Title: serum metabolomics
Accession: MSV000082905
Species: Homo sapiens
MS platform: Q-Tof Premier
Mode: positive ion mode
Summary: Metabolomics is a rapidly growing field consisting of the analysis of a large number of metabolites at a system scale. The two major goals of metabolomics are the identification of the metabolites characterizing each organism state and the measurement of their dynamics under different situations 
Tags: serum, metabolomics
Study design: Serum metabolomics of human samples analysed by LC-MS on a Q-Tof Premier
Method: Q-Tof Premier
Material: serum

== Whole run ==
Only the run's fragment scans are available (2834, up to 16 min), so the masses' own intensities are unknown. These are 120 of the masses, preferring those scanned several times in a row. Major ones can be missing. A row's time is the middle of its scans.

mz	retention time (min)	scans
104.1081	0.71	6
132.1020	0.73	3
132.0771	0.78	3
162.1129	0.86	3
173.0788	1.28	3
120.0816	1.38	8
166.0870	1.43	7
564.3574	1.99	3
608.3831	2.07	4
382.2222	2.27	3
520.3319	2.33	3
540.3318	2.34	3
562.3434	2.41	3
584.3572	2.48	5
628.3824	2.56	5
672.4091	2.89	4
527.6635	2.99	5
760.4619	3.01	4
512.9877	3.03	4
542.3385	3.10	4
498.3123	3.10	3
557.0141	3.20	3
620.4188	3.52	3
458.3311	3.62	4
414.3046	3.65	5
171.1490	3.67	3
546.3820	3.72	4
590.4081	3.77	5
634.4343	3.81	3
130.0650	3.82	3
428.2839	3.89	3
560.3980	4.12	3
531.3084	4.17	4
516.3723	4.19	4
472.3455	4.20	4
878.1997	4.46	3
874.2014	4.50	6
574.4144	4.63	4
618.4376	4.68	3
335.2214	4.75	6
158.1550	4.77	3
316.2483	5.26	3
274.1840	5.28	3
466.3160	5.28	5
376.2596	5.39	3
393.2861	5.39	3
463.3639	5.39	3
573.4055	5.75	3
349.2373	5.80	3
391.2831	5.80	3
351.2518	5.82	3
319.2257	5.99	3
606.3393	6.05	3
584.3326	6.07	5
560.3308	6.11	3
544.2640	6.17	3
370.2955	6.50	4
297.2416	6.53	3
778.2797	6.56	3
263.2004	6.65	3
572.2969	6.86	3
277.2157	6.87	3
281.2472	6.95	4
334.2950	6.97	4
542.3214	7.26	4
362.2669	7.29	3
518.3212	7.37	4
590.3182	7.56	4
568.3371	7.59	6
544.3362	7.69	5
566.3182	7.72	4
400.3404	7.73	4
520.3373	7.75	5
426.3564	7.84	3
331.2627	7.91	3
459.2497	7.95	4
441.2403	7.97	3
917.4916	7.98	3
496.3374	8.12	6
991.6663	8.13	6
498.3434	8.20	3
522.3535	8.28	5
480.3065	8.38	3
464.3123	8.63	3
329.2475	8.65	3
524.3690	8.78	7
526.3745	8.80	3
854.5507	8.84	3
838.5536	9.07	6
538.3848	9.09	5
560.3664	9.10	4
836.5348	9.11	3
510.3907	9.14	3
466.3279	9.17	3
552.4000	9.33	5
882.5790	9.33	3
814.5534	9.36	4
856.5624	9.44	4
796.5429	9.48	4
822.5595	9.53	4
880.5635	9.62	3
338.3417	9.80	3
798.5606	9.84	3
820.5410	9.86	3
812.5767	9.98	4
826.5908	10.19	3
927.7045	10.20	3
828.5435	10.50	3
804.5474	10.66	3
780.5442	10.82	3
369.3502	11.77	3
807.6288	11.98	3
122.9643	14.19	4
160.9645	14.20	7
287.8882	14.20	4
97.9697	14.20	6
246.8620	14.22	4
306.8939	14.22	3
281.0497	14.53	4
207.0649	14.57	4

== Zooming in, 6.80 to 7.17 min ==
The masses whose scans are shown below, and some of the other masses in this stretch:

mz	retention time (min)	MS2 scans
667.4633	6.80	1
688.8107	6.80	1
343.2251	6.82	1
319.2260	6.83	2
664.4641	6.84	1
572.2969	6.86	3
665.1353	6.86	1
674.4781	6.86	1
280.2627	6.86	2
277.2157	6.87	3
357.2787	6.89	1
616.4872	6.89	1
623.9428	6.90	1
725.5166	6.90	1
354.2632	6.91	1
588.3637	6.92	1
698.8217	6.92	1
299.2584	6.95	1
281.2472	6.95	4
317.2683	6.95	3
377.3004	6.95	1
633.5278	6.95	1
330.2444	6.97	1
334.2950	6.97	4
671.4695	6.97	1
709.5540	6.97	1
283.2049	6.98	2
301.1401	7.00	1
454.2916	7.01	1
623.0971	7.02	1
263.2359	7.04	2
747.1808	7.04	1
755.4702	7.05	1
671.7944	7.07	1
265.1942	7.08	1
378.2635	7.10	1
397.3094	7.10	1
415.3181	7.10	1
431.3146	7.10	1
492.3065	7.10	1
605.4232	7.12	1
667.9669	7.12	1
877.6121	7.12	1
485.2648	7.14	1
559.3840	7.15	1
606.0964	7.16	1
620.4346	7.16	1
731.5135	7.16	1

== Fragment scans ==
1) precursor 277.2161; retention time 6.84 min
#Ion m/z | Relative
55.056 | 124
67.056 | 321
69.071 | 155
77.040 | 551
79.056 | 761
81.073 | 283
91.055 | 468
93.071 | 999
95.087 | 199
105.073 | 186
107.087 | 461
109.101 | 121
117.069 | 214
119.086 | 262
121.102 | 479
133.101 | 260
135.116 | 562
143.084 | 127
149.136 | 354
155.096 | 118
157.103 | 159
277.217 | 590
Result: Ion formula C18H29O2+; adduct and structure open. Confidence 1.00.
Peak assignments: 277.217 C18H29O2+ (precursor) | 135.116 C10H15+ | 133.101 C10H13+ | 121.102 C9H13+ | 119.086 C9H11+ | 109.101 C8H13+ | 107.087 C8H11+ | 95.087 C7H11+ | 93.071 C7H9+ | 91.055 C7H7+ | 79.056 C6H7+ | 77.040 C6H5+ | 69.071 C5H9+

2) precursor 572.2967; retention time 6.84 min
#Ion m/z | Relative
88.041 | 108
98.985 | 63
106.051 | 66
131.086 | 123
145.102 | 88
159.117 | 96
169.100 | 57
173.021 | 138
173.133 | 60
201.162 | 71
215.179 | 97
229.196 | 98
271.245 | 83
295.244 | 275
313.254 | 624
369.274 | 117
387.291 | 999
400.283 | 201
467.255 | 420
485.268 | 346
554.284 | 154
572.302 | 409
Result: A weak lead: LPS 22:5, C28H46NO9P, [M+H]+. Confidence 0.60.
Peak assignments: 572.302 C28H47NO9P+ (precursor) | 485.268 C25H42O7P+ | 467.255 C25H40O6P+ | 387.291 C25H39O3+ | 313.254 C22H33O+ | 295.244 C22H31+ | 271.245 C20H31+ | 229.196 C17H25+ | 173.133 C13H17+ | 173.021 C3H10O6P+ | 169.100 C6H18O3P+ | 159.117 C12H15+ | 145.102 C11H13+ | 131.086 C10H11+ | 106.051 C3H8NO3+ | 98.985 H4O4P+ | 88.041 C3H6NO2+

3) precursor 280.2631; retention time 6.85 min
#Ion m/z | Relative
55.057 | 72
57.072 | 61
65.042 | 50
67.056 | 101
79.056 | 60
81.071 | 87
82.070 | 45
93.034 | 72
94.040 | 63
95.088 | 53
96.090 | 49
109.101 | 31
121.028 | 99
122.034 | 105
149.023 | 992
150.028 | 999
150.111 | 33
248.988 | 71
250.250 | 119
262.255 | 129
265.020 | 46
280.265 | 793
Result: Best ion formula, uncertain: C18H34NO+. A better scan would help confirm this. Much of the strong signal is not assigned to this ion.

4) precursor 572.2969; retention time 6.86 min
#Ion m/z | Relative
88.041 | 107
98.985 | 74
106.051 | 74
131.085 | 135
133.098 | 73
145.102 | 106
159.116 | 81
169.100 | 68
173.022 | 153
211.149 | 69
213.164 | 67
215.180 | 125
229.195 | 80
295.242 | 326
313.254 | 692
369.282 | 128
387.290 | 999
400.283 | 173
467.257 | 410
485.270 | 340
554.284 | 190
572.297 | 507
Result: A weak lead: LPS 22:5, C28H46NO9P, [M+H]+. Confidence 0.60.
Peak assignments: 572.297 C28H47NO9P+ (precursor) | 485.270 C25H42O7P+ | 467.257 C25H40O6P+ | 387.290 C25H39O3+ | 369.282 C25H37O2+ | 313.254 C22H33O+ | 229.195 C17H25+ | 215.180 C16H23+ | 213.164 C16H21+ | 211.149 C16H19+ | 173.022 C3H10O6P+ | 169.100 C6H18O3P+ | 145.102 C11H13+ | 131.085 C10H11+ | 106.051 C3H8NO3+ | 98.985 H4O4P+ | 88.041 C3H6NO2+

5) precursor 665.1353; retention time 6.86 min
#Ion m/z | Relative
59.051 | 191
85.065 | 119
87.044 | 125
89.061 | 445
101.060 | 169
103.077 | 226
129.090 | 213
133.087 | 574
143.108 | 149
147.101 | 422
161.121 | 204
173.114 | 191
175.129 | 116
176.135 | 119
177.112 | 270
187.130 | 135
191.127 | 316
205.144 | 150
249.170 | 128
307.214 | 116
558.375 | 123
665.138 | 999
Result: By mass alone: 143.108 C8H15O2+, 103.077 C5H11O2+, 89.061 C4H9O2+, 87.044 C4H7O2+, 59.051 C3H7O+.

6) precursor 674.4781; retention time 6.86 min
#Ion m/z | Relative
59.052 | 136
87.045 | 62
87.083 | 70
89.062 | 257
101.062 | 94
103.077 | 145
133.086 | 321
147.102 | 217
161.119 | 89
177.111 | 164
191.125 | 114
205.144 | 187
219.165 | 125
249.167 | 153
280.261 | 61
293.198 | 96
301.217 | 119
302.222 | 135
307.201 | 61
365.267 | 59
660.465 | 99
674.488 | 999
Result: By mass alone: 103.077 C5H11O2+, 101.062 C5H9O2+, 87.045 C4H7O2+.

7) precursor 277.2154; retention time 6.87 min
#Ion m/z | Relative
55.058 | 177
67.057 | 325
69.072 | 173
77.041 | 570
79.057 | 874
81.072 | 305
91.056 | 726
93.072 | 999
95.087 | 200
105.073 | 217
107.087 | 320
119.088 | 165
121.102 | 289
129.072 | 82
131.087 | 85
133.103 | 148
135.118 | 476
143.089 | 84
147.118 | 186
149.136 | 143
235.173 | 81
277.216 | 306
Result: Ion formula C18H29O2+; adduct and structure open. A better scan would help confirm this. Much of the strong signal is not assigned to this ion.

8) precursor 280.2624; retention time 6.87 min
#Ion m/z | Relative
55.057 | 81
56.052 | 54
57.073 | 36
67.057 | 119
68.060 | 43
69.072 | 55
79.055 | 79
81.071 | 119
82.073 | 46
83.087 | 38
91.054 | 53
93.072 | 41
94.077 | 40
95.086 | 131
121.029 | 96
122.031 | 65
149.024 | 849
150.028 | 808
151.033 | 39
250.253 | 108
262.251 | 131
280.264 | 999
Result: Best ion formula, uncertain: C18H34NO+. A better scan would help confirm this. Much of the strong signal is not assigned to this ion.

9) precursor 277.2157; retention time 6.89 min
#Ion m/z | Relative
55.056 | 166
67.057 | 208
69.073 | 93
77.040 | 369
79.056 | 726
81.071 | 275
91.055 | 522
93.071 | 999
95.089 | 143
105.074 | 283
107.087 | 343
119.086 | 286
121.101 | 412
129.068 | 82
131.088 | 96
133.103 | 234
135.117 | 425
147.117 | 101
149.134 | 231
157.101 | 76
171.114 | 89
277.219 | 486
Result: Ion formula C18H29O2+; adduct and structure open. Confidence 1.00.
Peak assignments: 277.219 C18H29O2+ (precursor) | 149.134 C11H17+ | 147.117 C11H15+ | 135.117 C10H15+ | 133.103 C10H13+ | 121.101 C9H13+ | 119.086 C9H11+ | 93.071 C7H9+ | 91.055 C7H7+ | 81.071 C6H9+ | 79.056 C6H7+

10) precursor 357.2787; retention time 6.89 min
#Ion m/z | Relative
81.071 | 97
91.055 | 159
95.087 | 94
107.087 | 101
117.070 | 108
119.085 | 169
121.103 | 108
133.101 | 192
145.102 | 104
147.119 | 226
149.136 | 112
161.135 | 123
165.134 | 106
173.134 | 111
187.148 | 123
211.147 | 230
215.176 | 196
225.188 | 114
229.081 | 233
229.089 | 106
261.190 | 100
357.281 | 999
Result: Ion formula C24H37O2+; adduct and structure open.

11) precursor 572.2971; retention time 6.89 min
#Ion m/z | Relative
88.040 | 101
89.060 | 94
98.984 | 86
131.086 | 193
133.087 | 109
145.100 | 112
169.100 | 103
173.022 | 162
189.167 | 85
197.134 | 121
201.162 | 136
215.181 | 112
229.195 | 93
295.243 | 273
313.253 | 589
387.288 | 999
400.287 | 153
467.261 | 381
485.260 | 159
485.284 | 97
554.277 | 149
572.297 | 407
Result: A weak lead: LPS 22:5, C28H46NO9P, [M+H]+. Confidence 0.59.
Peak assignments: 572.297 C28H47NO9P+ (precursor) | 467.261 C25H40O6P+ | 387.288 C25H39O3+ | 313.253 C22H33O+ | 229.195 C17H25+ | 215.181 C16H23+ | 197.134 C15H17+ | 173.022 C3H10O6P+ | 169.100 C6H18O3P+ | 133.087 C6H13O3+ | 131.086 C10H11+ | 98.984 H4O4P+ | 89.060 C4H9O2+ | 88.040 C3H6NO2+

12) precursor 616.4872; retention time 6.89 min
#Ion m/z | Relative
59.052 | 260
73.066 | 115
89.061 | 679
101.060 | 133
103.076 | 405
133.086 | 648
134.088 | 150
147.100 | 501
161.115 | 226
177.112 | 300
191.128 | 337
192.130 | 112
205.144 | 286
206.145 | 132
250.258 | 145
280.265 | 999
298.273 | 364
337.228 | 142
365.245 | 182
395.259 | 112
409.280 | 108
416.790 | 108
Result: By mass alone: 89.061 C4H9O2+.

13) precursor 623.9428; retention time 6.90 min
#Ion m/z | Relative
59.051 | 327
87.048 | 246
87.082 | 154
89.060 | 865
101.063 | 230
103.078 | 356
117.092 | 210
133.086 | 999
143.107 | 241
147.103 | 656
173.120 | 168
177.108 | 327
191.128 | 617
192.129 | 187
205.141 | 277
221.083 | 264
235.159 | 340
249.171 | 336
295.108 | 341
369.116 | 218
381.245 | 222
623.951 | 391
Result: By mass alone: 89.060 C4H9O2+, 87.082 C5H11O+.

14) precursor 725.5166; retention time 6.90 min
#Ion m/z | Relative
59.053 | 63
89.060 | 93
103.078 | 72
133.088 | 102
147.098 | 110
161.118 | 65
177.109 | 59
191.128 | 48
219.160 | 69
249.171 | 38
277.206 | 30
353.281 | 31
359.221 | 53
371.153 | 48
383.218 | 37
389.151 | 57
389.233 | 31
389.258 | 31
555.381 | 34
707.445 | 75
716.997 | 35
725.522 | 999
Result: By mass alone: 89.060 C4H9O2+.

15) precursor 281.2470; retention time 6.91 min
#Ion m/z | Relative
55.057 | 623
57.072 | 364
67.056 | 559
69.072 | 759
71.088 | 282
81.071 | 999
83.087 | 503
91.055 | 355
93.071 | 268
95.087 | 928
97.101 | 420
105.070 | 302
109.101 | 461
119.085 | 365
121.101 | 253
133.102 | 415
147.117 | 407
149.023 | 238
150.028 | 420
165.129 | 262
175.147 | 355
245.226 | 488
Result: Ion formula C18H33O2+; adduct and structure open. Another ion of the same compound would help confirm this. Confidence 0.94.
Peak assignments: 245.226 C18H29+ | 165.129 C11H17O+ | 147.117 C11H15+ | 133.102 C10H13+ | 121.101 C9H13+ | 119.085 C9H11+ | 109.101 C8H13+ | 105.070 C8H9+ | 97.101 C7H13+ | 95.087 C7H11+ | 93.071 C7H9+ | 91.055 C7H7+ | 83.087 C6H11+ | 81.071 C6H9+ | 67.056 C5H7+

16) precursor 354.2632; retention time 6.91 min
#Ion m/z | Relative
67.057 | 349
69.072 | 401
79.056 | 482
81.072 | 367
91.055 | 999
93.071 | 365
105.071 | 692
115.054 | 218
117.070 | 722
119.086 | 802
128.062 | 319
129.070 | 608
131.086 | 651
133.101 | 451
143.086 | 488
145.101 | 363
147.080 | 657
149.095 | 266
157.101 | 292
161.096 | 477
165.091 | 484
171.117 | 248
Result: Likely formula C20H32O4 ([M+NH4]+, ion C20H36NO4+). Confidence 0.91.
Peak assignments: 171.117 C13H15+ | 165.091 C10H13O2+ | 161.096 C11H13O+ | 157.101 C12H13+ | 147.080 C10H11O+ | 145.101 C11H13+ | 143.086 C11H11+ | 133.101 C10H13+ | 131.086 C10H11+ | 129.070 C10H9+ | 119.086 C9H11+ | 117.070 C9H9+ | 115.054 C9H7+ | 105.071 C8H9+ | 93.071 C7H9+ | 91.055 C7H7+ | 79.056 C6H7+

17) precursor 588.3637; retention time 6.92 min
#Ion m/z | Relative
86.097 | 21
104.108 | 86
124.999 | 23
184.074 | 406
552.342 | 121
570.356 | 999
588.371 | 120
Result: Likely formula C30H54NO8P ([M+H]+, ion C30H55NO8P+). Confidence 0.88.
Peak assignments: 588.371 C30H55NO8P+ (precursor) | 570.356 C30H53NO7P+ | 184.074 C5H15NO4P+ | 104.108 C5H14NO+

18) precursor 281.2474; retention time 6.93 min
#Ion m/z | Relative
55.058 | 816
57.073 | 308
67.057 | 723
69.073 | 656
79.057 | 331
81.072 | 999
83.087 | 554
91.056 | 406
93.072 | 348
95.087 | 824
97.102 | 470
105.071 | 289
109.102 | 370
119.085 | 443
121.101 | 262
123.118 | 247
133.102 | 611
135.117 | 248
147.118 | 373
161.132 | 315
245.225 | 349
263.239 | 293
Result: Ion formula C18H33O2+; adduct and structure open. Confidence 1.00.
Peak assignments: 263.239 C18H31O+ | 147.118 C11H15+ | 135.117 C10H15+ | 133.102 C10H13+ | 123.118 C9H15+ | 121.101 C9H13+ | 119.085 C9H11+ | 109.102 C8H13+ | 105.071 C8H9+ | 97.102 C7H13+ | 95.087 C7H11+ | 91.056 C7H7+ | 83.087 C6H11+

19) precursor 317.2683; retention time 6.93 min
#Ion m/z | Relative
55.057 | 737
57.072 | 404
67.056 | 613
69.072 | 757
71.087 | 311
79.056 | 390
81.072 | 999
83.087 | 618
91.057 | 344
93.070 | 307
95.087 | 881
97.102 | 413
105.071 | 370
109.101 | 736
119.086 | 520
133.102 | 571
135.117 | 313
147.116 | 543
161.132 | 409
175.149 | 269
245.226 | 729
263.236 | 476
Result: Ion formula C18H37O4+; adduct and structure open. Confidence 1.00. Likely class: Fatty Acyls.
Peak assignments: 263.236 C18H31O+ | 245.226 C18H29+ | 161.132 C12H17+ | 135.117 C10H15+ | 133.102 C10H13+ | 119.086 C9H11+ | 109.101 C8H13+ | 105.071 C8H9+ | 97.102 C7H13+ | 95.087 C7H11+ | 93.070 C7H9+ | 83.087 C6H11+ | 79.056 C6H7+ | 69.072 C5H9+

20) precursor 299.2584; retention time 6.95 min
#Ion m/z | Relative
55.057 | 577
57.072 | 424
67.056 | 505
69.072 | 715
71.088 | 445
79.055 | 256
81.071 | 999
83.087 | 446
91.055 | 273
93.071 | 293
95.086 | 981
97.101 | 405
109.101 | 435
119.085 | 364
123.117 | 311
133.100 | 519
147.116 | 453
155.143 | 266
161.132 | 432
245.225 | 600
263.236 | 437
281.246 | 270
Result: Ion formula C18H35O3+; adduct and structure open. Confidence 1.00.
Peak assignments: 263.236 C18H31O+ | 245.225 C18H29+ | 155.143 C10H19O+ | 123.117 C9H15+ | 119.085 C9H11+ | 109.101 C8H13+ | 97.101 C7H13+ | 95.086 C7H11+ | 93.071 C7H9+ | 91.055 C7H7+ | 83.087 C6H11+ | 81.071 C6H9+ | 79.055 C6H7+

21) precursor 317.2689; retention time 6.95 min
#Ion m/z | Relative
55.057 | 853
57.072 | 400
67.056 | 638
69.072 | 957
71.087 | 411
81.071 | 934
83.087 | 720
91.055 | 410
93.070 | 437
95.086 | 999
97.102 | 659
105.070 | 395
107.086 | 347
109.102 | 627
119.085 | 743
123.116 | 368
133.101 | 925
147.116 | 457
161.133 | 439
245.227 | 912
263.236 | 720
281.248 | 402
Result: Ion formula C18H37O4+; adduct and structure open. Confidence 1.00.
Peak assignments: 281.248 C18H33O2+ | 263.236 C18H31O+ | 245.227 C18H29+ | 161.133 C12H17+ | 133.101 C10H13+ | 123.116 C9H15+ | 119.085 C9H11+ | 109.102 C8H13+ | 107.086 C8H11+ | 105.070 C8H9+ | 97.102 C7H13+ | 95.086 C7H11+ | 93.070 C7H9+ | 91.055 C7H7+ | 83.087 C6H11+ | 81.071 C6H9+ | 71.087 C5H11+

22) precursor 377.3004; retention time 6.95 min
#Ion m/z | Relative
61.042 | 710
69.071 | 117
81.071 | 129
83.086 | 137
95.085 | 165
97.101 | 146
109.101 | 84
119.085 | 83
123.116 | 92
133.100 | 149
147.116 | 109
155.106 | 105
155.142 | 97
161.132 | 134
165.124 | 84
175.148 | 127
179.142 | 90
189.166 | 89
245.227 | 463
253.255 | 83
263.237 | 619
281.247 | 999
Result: By mass alone: 97.101 C7H13+, 83.086 C6H11+, 81.071 C6H9+, 69.071 C5H9+.

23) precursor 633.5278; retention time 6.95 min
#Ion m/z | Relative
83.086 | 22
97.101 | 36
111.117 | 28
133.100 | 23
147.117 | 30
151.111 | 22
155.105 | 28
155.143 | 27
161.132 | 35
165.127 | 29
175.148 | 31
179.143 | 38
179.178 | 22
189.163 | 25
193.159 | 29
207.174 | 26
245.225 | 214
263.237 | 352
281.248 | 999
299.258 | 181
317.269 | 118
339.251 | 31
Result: Ion formula C36H73O8+; adduct and structure open. Confidence 0.99. Likely class: Fatty Acyls.
Peak assignments: 317.269 C18H37O4+ | 299.258 C18H35O3+ | 281.248 C18H33O2+ | 263.237 C18H31O+

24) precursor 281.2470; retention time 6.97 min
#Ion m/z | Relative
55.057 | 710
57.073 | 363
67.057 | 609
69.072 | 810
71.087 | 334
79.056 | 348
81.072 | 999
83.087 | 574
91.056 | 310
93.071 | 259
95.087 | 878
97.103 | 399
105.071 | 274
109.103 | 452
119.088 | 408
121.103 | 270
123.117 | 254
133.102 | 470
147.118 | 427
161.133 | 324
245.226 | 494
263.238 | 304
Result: Ion formula C18H33O2+; adduct and structure open. Another ion of the same compound would help confirm this. Confidence 0.94.
Peak assignments: 263.238 C18H31O+ | 245.226 C18H29+ | 147.118 C11H15+ | 133.102 C10H13+ | 123.117 C9H15+ | 121.103 C9H13+ | 109.103 C8H13+ | 105.071 C8H9+ | 97.103 C7H13+ | 95.087 C7H11+ | 93.071 C7H9+ | 91.056 C7H7+ | 71.087 C5H11+

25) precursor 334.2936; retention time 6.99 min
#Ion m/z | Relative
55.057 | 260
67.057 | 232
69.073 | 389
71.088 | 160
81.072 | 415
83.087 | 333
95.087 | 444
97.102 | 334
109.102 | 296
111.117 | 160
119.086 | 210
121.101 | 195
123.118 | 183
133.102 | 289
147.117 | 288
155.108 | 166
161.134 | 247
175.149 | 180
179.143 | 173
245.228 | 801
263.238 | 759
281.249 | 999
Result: [M+NH4]+ of C18H36O4; probably 9,10-Dihydroxystearic acid, CCCCCCCCC(O)C(O)CCCCCCCC(=O)O or a near isomer. Confidence 0.78.
Candidates for C18H36O4 [M+NH4]+, with the chance of each: 9,10-Dihydroxystearic acid, CCCCCCCCC(O)C(O)CCCCCCCC(=O)O 0.34 | 9,18-dihydroxyoctadecanoic acid, O=C(O)CCCCCCCC(O)CCCCCCCCCO 0.08 | 8,10-dihydroxyoctadecanoic acid, CCCCCCCCC(O)CC(O)CCCCCCC(=O)O 0.04 | 6,7-dihydroxyoctadecanoic acid, CCCCCCCCCCCC(O)C(O)CCCCC(=O)O 0.03 | 10,18-dihydroxyoctadecanoic acid, O=C(O)CCCCCCCCC(O)CCCCCCCCO 0.03 | something else 0.48
Peak assignments: 281.249 C18H33O2+ | 263.238 C18H31O+ | 245.228 C18H29+ | 179.143 C12H19O+ | 175.149 C13H19+ | 161.134 C12H17+ | 155.108 C9H15O2+ | 147.117 C11H15+ | 133.102 C10H13+ | 123.118 C9H15+ | 121.101 C9H13+ | 119.086 C9H11+ | 111.117 C8H15+ | 109.102 C8H13+ | 97.102 C7H13+ | 95.087 C7H11+ | 83.087 C6H11+

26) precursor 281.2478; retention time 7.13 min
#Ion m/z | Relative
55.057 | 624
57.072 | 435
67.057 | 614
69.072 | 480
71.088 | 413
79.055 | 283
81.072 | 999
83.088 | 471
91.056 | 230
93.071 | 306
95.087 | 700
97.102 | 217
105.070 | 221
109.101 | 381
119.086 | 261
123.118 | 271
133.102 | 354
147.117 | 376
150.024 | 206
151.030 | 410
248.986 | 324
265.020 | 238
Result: Elutes with scan 25, and together they fit one molecule, C18H36O4, as [M+NH4]+ there and [M+H-2H2O]+ here. Without that clue: By mass alone: 123.118 C9H15+, 97.102 C7H13+, 95.087 C7H11+, 93.071 C7H9+, 79.055 C6H7+.

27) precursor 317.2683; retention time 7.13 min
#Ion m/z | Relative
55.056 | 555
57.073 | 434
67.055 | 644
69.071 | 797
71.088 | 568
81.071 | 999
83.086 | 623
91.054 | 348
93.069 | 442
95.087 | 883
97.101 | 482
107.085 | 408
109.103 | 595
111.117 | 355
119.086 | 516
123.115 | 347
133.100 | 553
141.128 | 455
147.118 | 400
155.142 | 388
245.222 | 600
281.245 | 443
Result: Elutes with scan 25, and together they fit one molecule, C18H36O4, as [M+NH4]+ there and [M+H]+ here. That would make the ion C18H37O4+.
Peak assignments: 155.142 C10H19O+ | 147.118 C11H15+ | 141.128 C9H17O+ | 119.086 C9H11+ | 111.117 C8H15+ | 109.103 C8H13+ | 107.085 C8H11+ | 97.101 C7H13+ | 95.087 C7H11+ | 93.069 C7H9+ | 91.054 C7H7+ | 83.086 C6H11+ | 81.071 C6H9+ | 69.071 C5H9+ | 67.055 C5H7+

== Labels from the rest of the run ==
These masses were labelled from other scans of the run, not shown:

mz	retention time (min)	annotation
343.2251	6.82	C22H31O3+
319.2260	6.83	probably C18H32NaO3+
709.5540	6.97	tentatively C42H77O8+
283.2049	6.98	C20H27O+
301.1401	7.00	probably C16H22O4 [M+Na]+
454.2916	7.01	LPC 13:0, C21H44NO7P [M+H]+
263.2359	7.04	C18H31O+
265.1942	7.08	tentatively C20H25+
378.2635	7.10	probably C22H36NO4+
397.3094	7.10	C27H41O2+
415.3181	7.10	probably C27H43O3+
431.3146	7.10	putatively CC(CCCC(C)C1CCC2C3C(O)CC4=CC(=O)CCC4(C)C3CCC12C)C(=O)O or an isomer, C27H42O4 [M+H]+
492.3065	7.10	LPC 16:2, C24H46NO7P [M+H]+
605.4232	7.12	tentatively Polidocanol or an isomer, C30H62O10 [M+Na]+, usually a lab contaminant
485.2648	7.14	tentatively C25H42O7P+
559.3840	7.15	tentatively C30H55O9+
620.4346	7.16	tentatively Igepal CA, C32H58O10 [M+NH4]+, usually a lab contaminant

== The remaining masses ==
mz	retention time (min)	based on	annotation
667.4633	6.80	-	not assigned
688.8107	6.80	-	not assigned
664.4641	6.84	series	probably an ethoxylated polymer, in a series 44.026 Da apart in neutral mass
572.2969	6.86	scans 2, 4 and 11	tentatively LPS 22:5, C28H46NO9P [M+H]+
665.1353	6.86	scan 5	not assigned
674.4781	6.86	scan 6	not assigned
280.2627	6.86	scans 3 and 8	tentatively C18H34NO+ (the spectrum may be mixed)
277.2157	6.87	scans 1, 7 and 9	C18H29O2+
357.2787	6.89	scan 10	probably C24H37O2+
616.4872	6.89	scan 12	not assigned
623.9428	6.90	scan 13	not assigned
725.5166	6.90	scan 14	not assigned
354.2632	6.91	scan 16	probably C20H32O4 [M+NH4]+
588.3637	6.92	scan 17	probably C30H54NO8P [M+H]+
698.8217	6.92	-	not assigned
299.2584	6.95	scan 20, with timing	probably [M+H-H2O]+ of the molecule that gives 334.2950 (likely 9,10-Dihydroxystearic acid or an isomer)
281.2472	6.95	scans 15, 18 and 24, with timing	probably [M+H-2H2O]+ of the molecule that gives 334.2950 (likely 9,10-Dihydroxystearic acid or an isomer)
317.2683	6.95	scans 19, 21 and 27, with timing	probably [M+H]+ of the molecule that gives 334.2950 (likely 9,10-Dihydroxystearic acid or an isomer)
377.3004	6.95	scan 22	not assigned
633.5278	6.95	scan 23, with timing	probably [2M+H]+ of the molecule that gives 334.2950 (likely 9,10-Dihydroxystearic acid or an isomer)
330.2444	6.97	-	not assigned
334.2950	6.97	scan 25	likely 9,10-Dihydroxystearic acid or an isomer, C18H36O4 [M+NH4]+
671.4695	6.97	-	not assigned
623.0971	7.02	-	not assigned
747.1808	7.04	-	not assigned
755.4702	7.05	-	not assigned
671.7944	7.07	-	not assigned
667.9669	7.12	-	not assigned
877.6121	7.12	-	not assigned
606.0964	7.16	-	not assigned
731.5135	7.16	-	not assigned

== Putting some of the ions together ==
- At 6.97 min, 5 masses probably come from one molecule, likely 9,10-Dihydroxystearic acid or an isomer (C18H36O4): 334.2950 [M+NH4]+, 317.2683 [M+H]+, 299.2584 [M+H-H2O]+, 281.2472 [M+H-2H2O]+ and 633.5278 [2M+H]+.